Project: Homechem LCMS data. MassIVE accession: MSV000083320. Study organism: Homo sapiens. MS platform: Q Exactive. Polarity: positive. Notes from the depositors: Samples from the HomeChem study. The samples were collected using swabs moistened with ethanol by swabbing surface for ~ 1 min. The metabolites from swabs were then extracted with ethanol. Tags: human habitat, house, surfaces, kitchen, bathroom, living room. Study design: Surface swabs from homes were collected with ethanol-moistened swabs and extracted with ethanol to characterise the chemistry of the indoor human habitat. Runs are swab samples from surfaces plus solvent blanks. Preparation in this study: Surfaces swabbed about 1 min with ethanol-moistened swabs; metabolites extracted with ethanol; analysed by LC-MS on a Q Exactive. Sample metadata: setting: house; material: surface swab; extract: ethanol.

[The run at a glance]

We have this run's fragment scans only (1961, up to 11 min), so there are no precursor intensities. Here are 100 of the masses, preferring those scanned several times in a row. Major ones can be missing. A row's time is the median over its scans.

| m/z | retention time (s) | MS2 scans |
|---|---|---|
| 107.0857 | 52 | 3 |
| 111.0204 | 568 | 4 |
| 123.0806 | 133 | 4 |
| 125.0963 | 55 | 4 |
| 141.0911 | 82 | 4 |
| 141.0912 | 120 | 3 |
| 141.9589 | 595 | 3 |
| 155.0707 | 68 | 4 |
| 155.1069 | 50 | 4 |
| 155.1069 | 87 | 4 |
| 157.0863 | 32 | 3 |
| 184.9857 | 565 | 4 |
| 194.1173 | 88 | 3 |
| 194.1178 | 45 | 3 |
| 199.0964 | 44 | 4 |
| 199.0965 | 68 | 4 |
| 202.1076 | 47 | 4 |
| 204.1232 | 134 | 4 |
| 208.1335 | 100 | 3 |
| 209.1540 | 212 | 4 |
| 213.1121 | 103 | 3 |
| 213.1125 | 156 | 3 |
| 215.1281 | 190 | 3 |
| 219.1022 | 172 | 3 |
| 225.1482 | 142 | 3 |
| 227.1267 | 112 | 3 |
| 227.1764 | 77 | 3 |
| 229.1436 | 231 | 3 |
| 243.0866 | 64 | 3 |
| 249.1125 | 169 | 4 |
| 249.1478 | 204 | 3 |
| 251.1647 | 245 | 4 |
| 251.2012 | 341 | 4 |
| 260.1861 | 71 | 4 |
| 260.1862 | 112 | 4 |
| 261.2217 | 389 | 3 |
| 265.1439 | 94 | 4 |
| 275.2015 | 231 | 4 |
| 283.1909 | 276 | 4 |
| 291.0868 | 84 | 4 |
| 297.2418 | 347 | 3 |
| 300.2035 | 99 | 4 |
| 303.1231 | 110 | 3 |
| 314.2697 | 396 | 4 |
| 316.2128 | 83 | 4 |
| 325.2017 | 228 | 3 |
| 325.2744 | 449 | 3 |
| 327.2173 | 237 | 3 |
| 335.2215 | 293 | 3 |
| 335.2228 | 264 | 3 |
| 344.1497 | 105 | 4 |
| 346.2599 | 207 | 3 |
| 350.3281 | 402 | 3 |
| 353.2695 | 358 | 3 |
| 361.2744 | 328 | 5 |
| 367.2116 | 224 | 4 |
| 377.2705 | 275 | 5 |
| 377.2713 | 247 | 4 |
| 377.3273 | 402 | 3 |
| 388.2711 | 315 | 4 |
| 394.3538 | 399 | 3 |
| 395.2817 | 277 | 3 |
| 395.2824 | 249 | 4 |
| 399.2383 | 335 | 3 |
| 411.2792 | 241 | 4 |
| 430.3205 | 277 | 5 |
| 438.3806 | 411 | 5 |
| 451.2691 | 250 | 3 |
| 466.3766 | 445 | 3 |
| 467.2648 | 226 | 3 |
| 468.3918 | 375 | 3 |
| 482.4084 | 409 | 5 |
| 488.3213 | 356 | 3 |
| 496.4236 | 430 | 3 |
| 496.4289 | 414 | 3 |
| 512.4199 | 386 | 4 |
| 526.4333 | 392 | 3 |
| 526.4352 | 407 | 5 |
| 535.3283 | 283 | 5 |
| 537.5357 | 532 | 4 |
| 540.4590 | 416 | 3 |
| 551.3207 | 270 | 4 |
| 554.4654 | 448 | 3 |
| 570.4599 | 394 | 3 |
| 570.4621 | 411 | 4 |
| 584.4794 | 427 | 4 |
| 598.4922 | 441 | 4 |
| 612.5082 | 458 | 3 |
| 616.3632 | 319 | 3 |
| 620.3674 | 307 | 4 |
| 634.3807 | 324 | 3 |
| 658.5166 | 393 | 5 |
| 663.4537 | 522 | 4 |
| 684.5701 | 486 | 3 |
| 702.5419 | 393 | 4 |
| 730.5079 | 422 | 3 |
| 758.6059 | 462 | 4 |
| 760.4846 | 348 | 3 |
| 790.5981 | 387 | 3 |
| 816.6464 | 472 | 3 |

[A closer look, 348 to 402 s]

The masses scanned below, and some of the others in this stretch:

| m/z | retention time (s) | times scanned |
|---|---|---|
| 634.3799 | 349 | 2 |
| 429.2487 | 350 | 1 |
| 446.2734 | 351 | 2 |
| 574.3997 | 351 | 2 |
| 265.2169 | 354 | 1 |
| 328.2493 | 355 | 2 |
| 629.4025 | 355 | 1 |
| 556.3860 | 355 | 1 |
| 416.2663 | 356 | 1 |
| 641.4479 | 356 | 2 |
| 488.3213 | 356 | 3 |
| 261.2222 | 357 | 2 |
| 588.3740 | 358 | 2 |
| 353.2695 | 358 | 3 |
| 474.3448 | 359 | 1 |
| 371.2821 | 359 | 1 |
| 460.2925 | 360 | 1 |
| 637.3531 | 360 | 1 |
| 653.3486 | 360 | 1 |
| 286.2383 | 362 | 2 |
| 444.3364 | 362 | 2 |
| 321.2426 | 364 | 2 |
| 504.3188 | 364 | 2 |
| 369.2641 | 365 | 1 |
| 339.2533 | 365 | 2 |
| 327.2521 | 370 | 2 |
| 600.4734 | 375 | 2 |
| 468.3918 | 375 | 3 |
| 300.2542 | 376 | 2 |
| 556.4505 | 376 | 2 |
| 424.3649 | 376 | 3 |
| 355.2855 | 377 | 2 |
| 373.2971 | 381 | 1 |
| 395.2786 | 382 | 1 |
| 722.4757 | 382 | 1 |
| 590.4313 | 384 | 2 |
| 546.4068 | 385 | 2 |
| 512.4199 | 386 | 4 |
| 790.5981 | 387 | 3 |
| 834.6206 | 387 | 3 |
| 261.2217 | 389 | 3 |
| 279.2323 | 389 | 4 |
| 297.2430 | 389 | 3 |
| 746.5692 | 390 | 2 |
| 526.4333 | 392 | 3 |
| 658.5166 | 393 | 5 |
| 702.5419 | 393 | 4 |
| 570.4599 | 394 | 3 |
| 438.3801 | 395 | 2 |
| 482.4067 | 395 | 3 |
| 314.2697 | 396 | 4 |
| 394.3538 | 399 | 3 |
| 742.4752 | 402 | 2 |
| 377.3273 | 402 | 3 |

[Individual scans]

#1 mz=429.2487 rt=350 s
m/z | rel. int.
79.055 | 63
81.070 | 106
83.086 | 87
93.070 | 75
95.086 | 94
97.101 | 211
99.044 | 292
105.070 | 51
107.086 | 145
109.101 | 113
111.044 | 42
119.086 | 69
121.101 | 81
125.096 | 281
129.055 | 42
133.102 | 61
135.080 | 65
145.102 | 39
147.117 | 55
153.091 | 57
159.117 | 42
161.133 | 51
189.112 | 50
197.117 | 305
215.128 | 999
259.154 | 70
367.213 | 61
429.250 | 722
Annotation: Best ion formula, uncertain: C22H37O8+. (p = 0.77).
Peaks:
79.055 C6H7+
81.070 C6H9+
83.086 C6H11+
93.070 C7H9+
95.086 C7H11+
97.101 C7H13+
99.044 C5H7O2+
105.070 C8H9+
107.086 C8H11+
109.101 C8H13+
111.044 C6H7O2+
119.086 C9H11+
129.055 C6H9O3+
133.102 C10H13+
147.117 C11H15+
153.091 C9H13O2+
159.117 C12H15+
161.133 C12H17+
189.112 C9H17O4+
197.117 C11H17O3+
215.128 C11H19O4+
259.154 C13H23O5+
367.213 C20H31O6+ (loss of C2H6O2)
429.250 precursor

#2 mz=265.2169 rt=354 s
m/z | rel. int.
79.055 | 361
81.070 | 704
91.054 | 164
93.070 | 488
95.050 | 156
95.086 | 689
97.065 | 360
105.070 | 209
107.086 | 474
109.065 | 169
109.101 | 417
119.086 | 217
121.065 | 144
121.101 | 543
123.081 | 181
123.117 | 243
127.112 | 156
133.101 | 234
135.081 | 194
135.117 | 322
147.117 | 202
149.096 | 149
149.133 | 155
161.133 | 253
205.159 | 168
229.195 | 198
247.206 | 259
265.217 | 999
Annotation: Composition C17H29O2+; not identified further. (p = 1.00).
Peaks:
79.055 C6H7+
81.070 C6H9+
91.054 C7H7+
93.070 C7H9+
95.050 C6H7O+
95.086 C7H11+
97.065 C6H9O+
105.070 C8H9+
107.086 C8H11+
109.065 C7H9O+
109.101 C8H13+
119.086 C9H11+
121.065 C8H9O+
123.117 C9H15+
127.112 C8H15O+
133.101 C10H13+
135.117 C10H15+
147.117 C11H15+
149.096 C10H13O+
149.133 C11H17+
161.133 C12H17+
205.159 C14H21O+ (loss of C3H8O)
229.195 C17H25+ (loss of 2 H2O)
247.206 C17H27O+ (loss of H2O)
265.217 precursor

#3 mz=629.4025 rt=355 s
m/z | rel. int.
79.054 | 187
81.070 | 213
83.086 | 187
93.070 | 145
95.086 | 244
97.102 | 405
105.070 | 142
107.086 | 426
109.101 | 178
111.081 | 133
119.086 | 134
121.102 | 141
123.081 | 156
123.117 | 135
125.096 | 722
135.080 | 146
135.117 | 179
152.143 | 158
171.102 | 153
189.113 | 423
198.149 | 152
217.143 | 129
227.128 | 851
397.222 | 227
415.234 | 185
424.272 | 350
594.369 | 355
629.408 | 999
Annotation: Ranked ion formulas (unconfirmed): C32H57N2O10+, score 0.32. By mass alone: 152.143 C10H18N+, 135.117 C10H15+, 123.117 C9H15+, 119.086 C9H11+, 111.081 C7H11O+, 109.101 C8H13+, 107.086 C8H11+, 105.070 C8H9+, 97.102 C7H13+, 95.086 C7H11+, 93.070 C7H9+, 83.086 C6H11+, 81.070 C6H9+, 79.054 C6H7+.

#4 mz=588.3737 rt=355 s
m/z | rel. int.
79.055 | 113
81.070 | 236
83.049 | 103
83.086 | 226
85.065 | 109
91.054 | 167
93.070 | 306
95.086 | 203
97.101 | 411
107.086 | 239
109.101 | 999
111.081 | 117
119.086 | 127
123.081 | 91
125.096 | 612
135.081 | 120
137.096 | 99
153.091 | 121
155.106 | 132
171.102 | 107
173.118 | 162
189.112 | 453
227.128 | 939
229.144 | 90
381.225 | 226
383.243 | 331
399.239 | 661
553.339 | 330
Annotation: Best ion formula, uncertain: C30H54NO10+.
Peaks:
79.055 C6H7+
81.070 C6H9+
83.049 C5H7O+
83.086 C6H11+
85.065 C5H9O+
91.054 C7H7+
93.070 C7H9+
95.086 C7H11+
97.101 C7H13+
107.086 C8H11+
109.101 C8H13+
111.081 C7H11O+
119.086 C9H11+
137.096 C9H13O+
153.091 C9H13O2+
155.106 C9H15O2+
171.102 C9H15O3+
173.118 C9H17O3+
189.112 C9H17O4+
227.128 C12H19O4+
229.144 C12H21O4+
383.243 C21H35O6+
399.239 C21H35O7+
553.339 C30H49O9+ (loss of H2O + NH3)

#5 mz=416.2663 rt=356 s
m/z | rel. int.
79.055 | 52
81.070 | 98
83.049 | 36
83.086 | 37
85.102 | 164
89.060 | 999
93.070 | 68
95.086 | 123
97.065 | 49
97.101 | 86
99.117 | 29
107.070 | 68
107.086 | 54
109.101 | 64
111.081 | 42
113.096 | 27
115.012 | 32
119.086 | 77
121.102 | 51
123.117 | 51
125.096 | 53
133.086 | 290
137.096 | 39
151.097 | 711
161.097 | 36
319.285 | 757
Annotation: Tentatively 2-[2-(2-dodecoxyethoxy)ethoxy]ethyl hydrogen sulfate, CCCCCCCCCCCCOCCOCCOCCOS(=O)(=O)O or a related isomer (C18H38O7S, [M+NH4]+). (p = 0.68). Class: Organic sulfuric acids and derivatives.
Peaks:
79.055 C6H7+
81.070 C6H9+
85.102 C6H13+
89.060 C4H9O2+
93.070 C7H9+
95.086 C7H11+
97.065 C6H9O+
97.101 C7H13+
107.070 C4H11O3+
107.086 C8H11+
109.101 C8H13+
111.081 C7H11O+
119.086 C9H11+
123.117 C9H15+
133.086 C6H13O3+
151.097 C6H15O4+
319.285 C18H39O4+ (loss of H3NO3S)

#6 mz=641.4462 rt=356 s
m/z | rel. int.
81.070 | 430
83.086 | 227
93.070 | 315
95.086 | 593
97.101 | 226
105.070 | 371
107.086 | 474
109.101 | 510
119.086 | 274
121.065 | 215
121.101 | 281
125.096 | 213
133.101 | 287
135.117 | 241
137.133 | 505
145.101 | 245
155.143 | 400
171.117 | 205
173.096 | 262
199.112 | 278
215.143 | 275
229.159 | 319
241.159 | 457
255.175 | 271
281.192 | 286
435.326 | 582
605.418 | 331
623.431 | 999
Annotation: Best ion formula, uncertain: C39H61O7+. This ion alone may not settle the call. (p = 0.84).
Peaks:
81.070 C6H9+
83.086 C6H11+
93.070 C7H9+
95.086 C7H11+
97.101 C7H13+
105.070 C8H9+
107.086 C8H11+
109.101 C8H13+
119.086 C9H11+
121.065 C8H9O+
133.101 C10H13+
135.117 C10H15+
137.133 C10H17+
145.101 C11H13+
155.143 C10H19O+
171.117 C13H15+
173.096 C12H13O+
199.112 C14H15O+
215.143 C15H19O+
229.159 C16H21O+
241.159 C17H21O+
255.175 C18H23O+
281.192 C20H25O+
435.326 C30H43O2+
605.418 C39H57O5+ (loss of 2 H2O)
623.431 C39H59O6+ (loss of H2O)

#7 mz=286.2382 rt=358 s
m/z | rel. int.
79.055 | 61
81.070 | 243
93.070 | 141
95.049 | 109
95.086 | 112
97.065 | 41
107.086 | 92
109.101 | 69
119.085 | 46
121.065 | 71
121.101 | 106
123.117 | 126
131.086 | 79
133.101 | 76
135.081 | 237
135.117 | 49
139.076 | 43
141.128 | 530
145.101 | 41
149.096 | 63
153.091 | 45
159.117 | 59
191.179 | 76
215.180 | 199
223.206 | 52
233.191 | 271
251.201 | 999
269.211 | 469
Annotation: Likely formula C16H28O3 ([M+NH4]+, ion C16H32NO3+). (p = 0.97).
Peaks:
79.055 C6H7+
81.070 C6H9+
93.070 C7H9+
95.049 C6H7O+
95.086 C7H11+
97.065 C6H9O+
107.086 C8H11+
109.101 C8H13+
119.085 C9H11+
121.065 C8H9O+
123.117 C9H15+
131.086 C10H11+
133.101 C10H13+
135.117 C10H15+
139.076 C8H11O2+
141.128 C9H17O+
145.101 C11H13+
149.096 C10H13O+
153.091 C9H13O2+
191.179 C14H23+
215.180 C16H23+
223.206 C15H27O+ (loss of CH5NO2)
233.191 C16H25O+ (loss of 2 H2O + NH3)
251.201 C16H27O2+ (loss of H2O + NH3)
269.211 C16H29O3+ (loss of NH3)

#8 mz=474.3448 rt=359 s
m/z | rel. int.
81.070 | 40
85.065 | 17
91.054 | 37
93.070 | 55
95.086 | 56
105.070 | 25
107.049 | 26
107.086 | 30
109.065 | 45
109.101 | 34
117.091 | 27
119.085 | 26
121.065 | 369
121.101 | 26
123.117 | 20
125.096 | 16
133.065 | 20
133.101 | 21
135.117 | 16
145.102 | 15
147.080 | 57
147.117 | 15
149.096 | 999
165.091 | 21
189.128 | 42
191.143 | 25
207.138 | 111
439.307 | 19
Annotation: Ranked ion formulas (unconfirmed): C25H48NO7+, score 0.53. Under C25H48NO7+: assigned product ions: 207.138 C13H19O2+, 189.128 C13H17O+, 149.096 C10H13O+, 147.080 C10H11O+, 121.065 C8H9O+, 109.065 C7H9O+, 95.086 C7H11+, 93.070 C7H9+, 81.070 C6H9+.

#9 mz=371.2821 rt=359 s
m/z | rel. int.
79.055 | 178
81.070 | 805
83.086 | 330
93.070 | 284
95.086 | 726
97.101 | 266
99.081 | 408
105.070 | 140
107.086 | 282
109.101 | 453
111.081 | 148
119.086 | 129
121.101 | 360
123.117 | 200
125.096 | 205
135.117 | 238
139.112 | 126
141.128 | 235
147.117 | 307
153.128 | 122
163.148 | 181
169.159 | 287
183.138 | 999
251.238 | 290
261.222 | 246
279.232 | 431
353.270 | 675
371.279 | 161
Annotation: A weak lead: MG 18:2;O, C21H38O5, [M+H]+. (p = 0.53).
Peaks:
79.055 C6H7+
81.070 C6H9+
83.086 C6H11+
93.070 C7H9+
95.086 C7H11+
97.101 C7H13+
99.081 C6H11O+
105.070 C8H9+
107.086 C8H11+
109.101 C8H13+
111.081 C7H11O+
119.086 C9H11+
123.117 C9H15+
135.117 C10H15+
139.112 C9H15O+
141.128 C9H17O+
147.117 C11H15+
153.128 C10H17O+
163.148 C12H19+
169.159 C11H21O+
183.138 C11H19O2+
251.238 C17H31O+
261.222 C18H29O+
279.232 C18H31O2+ (loss of C3H8O3)
353.270 C21H37O4+ (loss of H2O)
371.279 precursor

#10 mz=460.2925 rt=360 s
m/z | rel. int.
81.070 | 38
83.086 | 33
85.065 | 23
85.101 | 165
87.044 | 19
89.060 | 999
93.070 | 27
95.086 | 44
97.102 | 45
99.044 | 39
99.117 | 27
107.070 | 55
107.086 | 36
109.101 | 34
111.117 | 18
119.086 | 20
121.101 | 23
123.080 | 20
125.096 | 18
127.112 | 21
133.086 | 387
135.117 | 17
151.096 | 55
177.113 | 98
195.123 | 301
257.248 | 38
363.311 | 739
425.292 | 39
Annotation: Likely formula C23H38O8 ([M+NH4]+, ion C23H42NO8+). This scan alone may not settle the call. (p = 0.71).
Peaks:
85.101 C6H13+
89.060 C4H9O2+
95.086 C7H11+
97.102 C7H13+
107.070 C4H11O3+
133.086 C6H13O3+
151.096 C6H15O4+
177.113 C8H17O4+
195.123 C8H19O5+

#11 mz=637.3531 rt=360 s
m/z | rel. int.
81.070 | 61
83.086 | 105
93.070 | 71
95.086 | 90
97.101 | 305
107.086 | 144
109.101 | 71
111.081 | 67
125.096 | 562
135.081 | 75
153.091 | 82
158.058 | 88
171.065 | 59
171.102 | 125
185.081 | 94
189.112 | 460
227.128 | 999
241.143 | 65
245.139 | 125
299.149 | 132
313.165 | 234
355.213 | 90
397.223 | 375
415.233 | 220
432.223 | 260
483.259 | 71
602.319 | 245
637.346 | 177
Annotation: By mass alone: 109.101 C8H13+, 107.086 C8H11+, 97.101 C7H13+, 95.086 C7H11+, 93.070 C7H9+, 83.086 C6H11+, 81.070 C6H9+.

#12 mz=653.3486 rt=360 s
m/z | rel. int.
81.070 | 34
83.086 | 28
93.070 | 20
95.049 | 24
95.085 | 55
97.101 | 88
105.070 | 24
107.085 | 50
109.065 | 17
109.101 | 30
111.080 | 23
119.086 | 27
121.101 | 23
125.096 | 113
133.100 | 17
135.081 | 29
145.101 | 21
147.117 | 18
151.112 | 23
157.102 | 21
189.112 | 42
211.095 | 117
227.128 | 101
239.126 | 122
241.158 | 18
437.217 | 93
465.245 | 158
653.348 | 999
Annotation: Best ion formula, uncertain: C32H54NaO12+. This ion alone may not settle the call. (p = 0.70).
Peaks:
81.070 C6H9+
83.086 C6H11+
93.070 C7H9+
95.049 C6H7O+
95.085 C7H11+
97.101 C7H13+
105.070 C8H9+
107.085 C8H11+
109.065 C7H9O+
109.101 C8H13+
111.080 C7H11O+
119.086 C9H11+
133.100 C10H13+
145.101 C11H13+
147.117 C11H15+
151.112 C10H15O+
157.102 C12H13+
189.112 C9H17O4+
211.095 C9H16NaO4+
227.128 C12H19O4+
239.126 C11H20NaO4+
241.158 C15H22NaO+
465.245 C23H38NaO8+
653.348 precursor

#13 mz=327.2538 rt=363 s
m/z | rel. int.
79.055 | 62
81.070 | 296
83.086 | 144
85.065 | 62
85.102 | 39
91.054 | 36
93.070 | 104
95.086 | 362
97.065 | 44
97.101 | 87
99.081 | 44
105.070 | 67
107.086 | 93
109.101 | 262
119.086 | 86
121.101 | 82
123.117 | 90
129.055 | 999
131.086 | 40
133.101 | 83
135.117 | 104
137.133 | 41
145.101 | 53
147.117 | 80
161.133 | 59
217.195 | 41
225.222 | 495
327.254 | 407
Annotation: A weak lead: MG 16:2, C19H34O4, [M+H]+. (p = 0.61).
Peaks:
79.055 C6H7+
81.070 C6H9+
83.086 C6H11+
85.065 C5H9O+
93.070 C7H9+
95.086 C7H11+
97.065 C6H9O+
97.101 C7H13+
99.081 C6H11O+
105.070 C8H9+
107.086 C8H11+
109.101 C8H13+
119.086 C9H11+
123.117 C9H15+
129.055 C6H9O3+
131.086 C10H11+
133.101 C10H13+
135.117 C10H15+
137.133 C10H17+
145.101 C11H13+
147.117 C11H15+
161.133 C12H17+
217.195 C16H25+
225.222 C15H29O+
327.254 precursor

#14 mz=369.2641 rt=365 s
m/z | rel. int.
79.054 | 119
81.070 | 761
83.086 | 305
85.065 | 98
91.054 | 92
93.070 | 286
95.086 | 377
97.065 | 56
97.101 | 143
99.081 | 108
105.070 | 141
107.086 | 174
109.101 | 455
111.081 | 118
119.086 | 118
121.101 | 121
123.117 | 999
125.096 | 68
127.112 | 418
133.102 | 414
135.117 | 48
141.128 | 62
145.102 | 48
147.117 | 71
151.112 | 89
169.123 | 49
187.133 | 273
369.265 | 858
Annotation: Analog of FA 20:3;O2; mass difference +30.0106, +CH2O. Formula C21H36O5, [M+H]+. Treat the relationship as a lead only.
Peaks:
79.054 C6H7+
81.070 C6H9+
83.086 C6H11+
85.065 C5H9O+
91.054 C7H7+
93.070 C7H9+
95.086 C7H11+
97.065 C6H9O+
97.101 C7H13+
99.081 C6H11O+
105.070 C8H9+
107.086 C8H11+
109.101 C8H13+
111.081 C7H11O+
119.086 C9H11+
123.117 C9H15+
127.112 C8H15O+
133.102 C10H13+
135.117 C10H15+
141.128 C9H17O+
145.102 C11H13+
147.117 C11H15+
151.112 C10H15O+
369.265 precursor

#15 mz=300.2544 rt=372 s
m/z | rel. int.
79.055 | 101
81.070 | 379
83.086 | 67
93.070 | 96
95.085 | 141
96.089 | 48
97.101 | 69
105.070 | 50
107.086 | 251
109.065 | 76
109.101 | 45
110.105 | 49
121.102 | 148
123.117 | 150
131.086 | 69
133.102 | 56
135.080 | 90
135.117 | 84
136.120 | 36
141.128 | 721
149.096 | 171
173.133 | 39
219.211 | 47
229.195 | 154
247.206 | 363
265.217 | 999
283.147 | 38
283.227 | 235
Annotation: Likely formula C17H30O3 ([M+NH4]+, ion C17H34NO3+). (p = 0.93).
Peaks:
79.055 C6H7+
81.070 C6H9+
83.086 C6H11+
93.070 C7H9+
95.085 C7H11+
97.101 C7H13+
105.070 C8H9+
107.086 C8H11+
109.065 C7H9O+
109.101 C8H13+
123.117 C9H15+
131.086 C10H11+
133.102 C10H13+
135.117 C10H15+
141.128 C9H17O+
149.096 C10H13O+
219.211 C16H27+
229.195 C17H25+
247.206 C17H27O+ (loss of 2 H2O + NH3)
265.217 C17H29O2+ (loss of H2O + NH3)
283.227 C17H31O3+ (loss of NH3)

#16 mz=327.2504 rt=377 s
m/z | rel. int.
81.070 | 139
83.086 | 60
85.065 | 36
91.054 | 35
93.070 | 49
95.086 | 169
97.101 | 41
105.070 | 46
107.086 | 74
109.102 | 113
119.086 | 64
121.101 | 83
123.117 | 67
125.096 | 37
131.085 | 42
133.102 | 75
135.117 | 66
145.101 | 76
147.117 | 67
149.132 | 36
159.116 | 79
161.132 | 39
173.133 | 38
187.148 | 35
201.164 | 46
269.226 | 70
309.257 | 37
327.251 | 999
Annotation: Likely formula C17H36O4 ([M+Na]+, ion C17H36NaO4+). This ion alone may not settle the call. (p = 0.74).
Peaks:
81.070 C6H9+
83.086 C6H11+
85.065 C5H9O+
91.054 C7H7+
93.070 C7H9+
95.086 C7H11+
97.101 C7H13+
105.070 C8H9+
107.086 C8H11+
109.102 C8H13+
119.086 C9H11+
123.117 C9H15+
133.102 C10H13+
135.117 C10H15+
147.117 C11H15+
149.132 C11H17+
161.132 C12H17+
327.251 precursor

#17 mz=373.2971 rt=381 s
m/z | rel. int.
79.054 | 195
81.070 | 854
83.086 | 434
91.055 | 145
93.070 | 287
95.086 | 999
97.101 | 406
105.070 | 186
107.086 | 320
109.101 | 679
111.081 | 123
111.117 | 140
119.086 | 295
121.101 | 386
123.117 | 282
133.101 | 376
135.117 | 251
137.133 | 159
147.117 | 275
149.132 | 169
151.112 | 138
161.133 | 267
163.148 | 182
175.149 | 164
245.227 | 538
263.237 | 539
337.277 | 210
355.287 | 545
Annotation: A weak lead: MG 18:1;O, C21H40O5, [M+H]+. (p = 0.68).
Peaks:
79.054 C6H7+
81.070 C6H9+
83.086 C6H11+
91.055 C7H7+
93.070 C7H9+
95.086 C7H11+
97.101 C7H13+
105.070 C8H9+
107.086 C8H11+
109.101 C8H13+
111.081 C7H11O+
111.117 C8H15+
119.086 C9H11+
123.117 C9H15+
133.101 C10H13+
135.117 C10H15+
137.133 C10H17+
147.117 C11H15+
149.132 C11H17+
151.112 C10H15O+
161.133 C12H17+
163.148 C12H19+
175.149 C13H19+
245.227 C18H29+
263.237 C18H31O+

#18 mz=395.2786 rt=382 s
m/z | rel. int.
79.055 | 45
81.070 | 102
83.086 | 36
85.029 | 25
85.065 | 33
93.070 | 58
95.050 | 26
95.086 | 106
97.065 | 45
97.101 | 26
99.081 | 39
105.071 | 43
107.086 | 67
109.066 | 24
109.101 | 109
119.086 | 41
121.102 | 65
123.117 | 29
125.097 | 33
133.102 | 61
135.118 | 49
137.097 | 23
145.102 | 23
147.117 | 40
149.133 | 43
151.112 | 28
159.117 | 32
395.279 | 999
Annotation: Elutes with scan 17, and the two masses fit one molecule, C21H40O5, as [M+H]+ there and [M+Na]+ here. A weak lead: MG 18:1;O, C21H40O5, [M+Na]+. This ion alone may not settle the call. (p = 0.61).
Peaks:
79.055 C6H7+
81.070 C6H9+
83.086 C6H11+
85.029 C4H5O2+
85.065 C5H9O+
93.070 C7H9+
95.050 C6H7O+
95.086 C7H11+
97.065 C6H9O+
97.101 C7H13+
99.081 C6H11O+
105.071 C8H9+
107.086 C8H11+
109.066 C7H9O+
109.101 C8H13+
119.086 C9H11+
123.117 C9H15+
133.102 C10H13+
135.118 C10H15+
137.097 C9H13O+
145.102 C11H13+
147.117 C11H15+
149.133 C11H17+
151.112 C10H15O+
159.117 C12H15+
395.279 precursor

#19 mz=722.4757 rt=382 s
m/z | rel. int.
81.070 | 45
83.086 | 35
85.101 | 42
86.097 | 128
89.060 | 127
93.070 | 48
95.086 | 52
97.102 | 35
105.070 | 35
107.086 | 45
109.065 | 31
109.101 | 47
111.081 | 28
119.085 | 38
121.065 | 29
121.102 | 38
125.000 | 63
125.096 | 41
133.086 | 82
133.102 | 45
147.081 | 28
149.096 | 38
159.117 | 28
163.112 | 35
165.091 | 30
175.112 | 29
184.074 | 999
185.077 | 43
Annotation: Fragments are those of a phosphatidylcholine. Mass fits PC 32:6, C40H68NO8P, as [M+H]+. Only the total of carbons and double bonds is known.
Peaks:
81.070 C6H9+
85.101 C6H13+
86.097 C5H12N+
93.070 C7H9+
95.086 C7H11+
107.086 C8H11+
109.101 C8H13+
125.000 C2H6O4P+
133.102 C10H13+
184.074 C5H15NO4P+

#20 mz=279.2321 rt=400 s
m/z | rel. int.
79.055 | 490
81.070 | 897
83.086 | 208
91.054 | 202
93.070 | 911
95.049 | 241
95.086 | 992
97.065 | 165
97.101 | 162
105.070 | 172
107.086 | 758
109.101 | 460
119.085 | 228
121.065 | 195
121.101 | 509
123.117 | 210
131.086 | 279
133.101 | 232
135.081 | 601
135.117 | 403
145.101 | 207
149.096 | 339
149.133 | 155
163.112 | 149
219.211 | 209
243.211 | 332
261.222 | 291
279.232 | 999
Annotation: Composition C18H31O2+; not identified further. (p = 1.00). Class: Fatty Acyls.
Peaks:
79.055 C6H7+
81.070 C6H9+
83.086 C6H11+
91.054 C7H7+
93.070 C7H9+
95.049 C6H7O+
95.086 C7H11+
97.065 C6H9O+
97.101 C7H13+
105.070 C8H9+
107.086 C8H11+
109.101 C8H13+
119.085 C9H11+
121.065 C8H9O+
123.117 C9H15+
131.086 C10H11+
133.101 C10H13+
135.117 C10H15+
145.101 C11H13+
149.096 C10H13O+
149.133 C11H17+
163.112 C11H15O+
219.211 C16H27+ (loss of C2H4O2)
243.211 C18H27+ (loss of 2 H2O)
261.222 C18H29O+ (loss of H2O)
279.232 precursor

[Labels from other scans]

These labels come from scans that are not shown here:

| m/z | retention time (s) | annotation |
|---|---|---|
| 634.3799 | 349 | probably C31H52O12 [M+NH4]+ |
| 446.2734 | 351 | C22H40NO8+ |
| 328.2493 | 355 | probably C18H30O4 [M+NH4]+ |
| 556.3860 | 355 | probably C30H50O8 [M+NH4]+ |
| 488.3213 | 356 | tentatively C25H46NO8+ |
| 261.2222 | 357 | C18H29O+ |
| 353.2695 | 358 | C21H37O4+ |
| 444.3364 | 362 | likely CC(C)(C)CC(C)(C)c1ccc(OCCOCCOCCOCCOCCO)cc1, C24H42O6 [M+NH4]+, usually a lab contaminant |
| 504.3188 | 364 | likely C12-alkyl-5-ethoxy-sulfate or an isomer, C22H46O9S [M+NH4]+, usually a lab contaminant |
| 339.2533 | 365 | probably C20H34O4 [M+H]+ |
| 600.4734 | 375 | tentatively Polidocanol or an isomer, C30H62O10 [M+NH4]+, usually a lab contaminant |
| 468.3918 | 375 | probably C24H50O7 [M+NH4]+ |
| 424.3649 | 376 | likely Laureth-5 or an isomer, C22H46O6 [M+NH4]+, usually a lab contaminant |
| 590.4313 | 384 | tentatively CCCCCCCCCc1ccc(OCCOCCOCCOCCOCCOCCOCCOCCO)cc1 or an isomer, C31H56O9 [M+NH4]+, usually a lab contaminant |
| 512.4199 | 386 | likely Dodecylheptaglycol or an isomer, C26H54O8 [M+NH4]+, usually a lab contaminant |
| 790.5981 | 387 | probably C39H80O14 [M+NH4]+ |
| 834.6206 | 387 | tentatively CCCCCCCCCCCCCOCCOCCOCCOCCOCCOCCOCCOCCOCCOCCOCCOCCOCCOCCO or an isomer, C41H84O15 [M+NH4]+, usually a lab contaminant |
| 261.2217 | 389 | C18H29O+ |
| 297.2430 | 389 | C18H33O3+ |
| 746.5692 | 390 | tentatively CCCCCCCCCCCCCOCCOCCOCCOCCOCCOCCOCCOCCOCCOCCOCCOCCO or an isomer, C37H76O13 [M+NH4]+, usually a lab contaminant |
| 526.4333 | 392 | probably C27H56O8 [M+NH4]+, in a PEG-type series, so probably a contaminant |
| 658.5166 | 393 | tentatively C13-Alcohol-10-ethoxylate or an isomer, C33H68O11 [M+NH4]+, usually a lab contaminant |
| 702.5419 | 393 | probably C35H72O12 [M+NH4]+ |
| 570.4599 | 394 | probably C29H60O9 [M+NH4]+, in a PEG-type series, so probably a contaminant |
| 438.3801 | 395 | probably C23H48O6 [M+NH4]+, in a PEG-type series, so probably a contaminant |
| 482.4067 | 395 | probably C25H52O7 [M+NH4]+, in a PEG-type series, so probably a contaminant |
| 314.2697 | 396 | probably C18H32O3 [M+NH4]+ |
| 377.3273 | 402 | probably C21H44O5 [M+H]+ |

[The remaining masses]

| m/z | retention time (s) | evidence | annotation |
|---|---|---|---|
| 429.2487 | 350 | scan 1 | tentatively C22H37O8+ |
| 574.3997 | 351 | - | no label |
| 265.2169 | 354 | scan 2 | C17H29O2+ |
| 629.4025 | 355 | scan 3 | no label |
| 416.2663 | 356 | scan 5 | tentatively 2-[2-(2-dodecoxyethoxy)ethoxy]ethyl hydrogen sulfate or an isomer, C18H38O7S [M+NH4]+, usually a lab contaminant |
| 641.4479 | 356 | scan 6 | tentatively C39H61O7+ |
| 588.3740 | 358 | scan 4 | tentatively C30H54NO10+ |
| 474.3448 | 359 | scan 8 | no label |
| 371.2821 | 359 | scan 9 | tentatively MG 18:2;O, C21H38O5 [M+H]+ |
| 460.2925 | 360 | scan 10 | probably C23H38O8 [M+NH4]+ |
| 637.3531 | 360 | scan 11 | no label |
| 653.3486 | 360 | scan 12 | tentatively C32H54NaO12+ |
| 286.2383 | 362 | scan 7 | probably C16H28O3 [M+NH4]+ |
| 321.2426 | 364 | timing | probably [M+H-H2O]+ of the molecule that gives 339.2533 (C20H34O4) |
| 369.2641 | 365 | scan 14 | probably C21H36O5 [M+H]+ |
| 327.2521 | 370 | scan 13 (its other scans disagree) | tentatively MG 16:2, C19H34O4 [M+H]+ |
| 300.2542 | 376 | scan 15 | probably C17H30O3 [M+NH4]+ |
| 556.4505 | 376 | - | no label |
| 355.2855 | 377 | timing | probably [M+H-H2O]+ of the molecule that gives 373.2971 (tentatively MG 18:1;O) |
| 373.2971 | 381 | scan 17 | tentatively MG 18:1;O, C21H40O5 [M+H]+ |
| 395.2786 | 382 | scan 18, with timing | probably [M+Na]+ of the molecule that gives 373.2971 (tentatively MG 18:1;O) |
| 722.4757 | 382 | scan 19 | PC 32:6, C40H68NO8P [M+H]+ |
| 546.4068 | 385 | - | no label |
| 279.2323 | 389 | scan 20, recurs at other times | C18H31O2+ (perhaps background, or a peak's tail) |
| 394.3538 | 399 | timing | probably [M+NH4]+ of the molecule that gives 377.3273 (C21H44O5) |
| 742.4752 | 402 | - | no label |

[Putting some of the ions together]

- At 365 s, 2 masses probably come from one molecule, C20H34O4: 339.2533 [M+H]+ and 321.2426 [M+H-H2O]+.
- At 381 s, 3 masses probably come from one molecule, tentatively MG 18:1;O (C21H40O5): 373.2971 [M+H]+, 395.2786 [M+Na]+ and 355.2855 [M+H-H2O]+.
- At 402 s, 2 masses probably come from one molecule, C21H44O5: 377.3273 [M+H]+ and 394.3538 [M+NH4]+.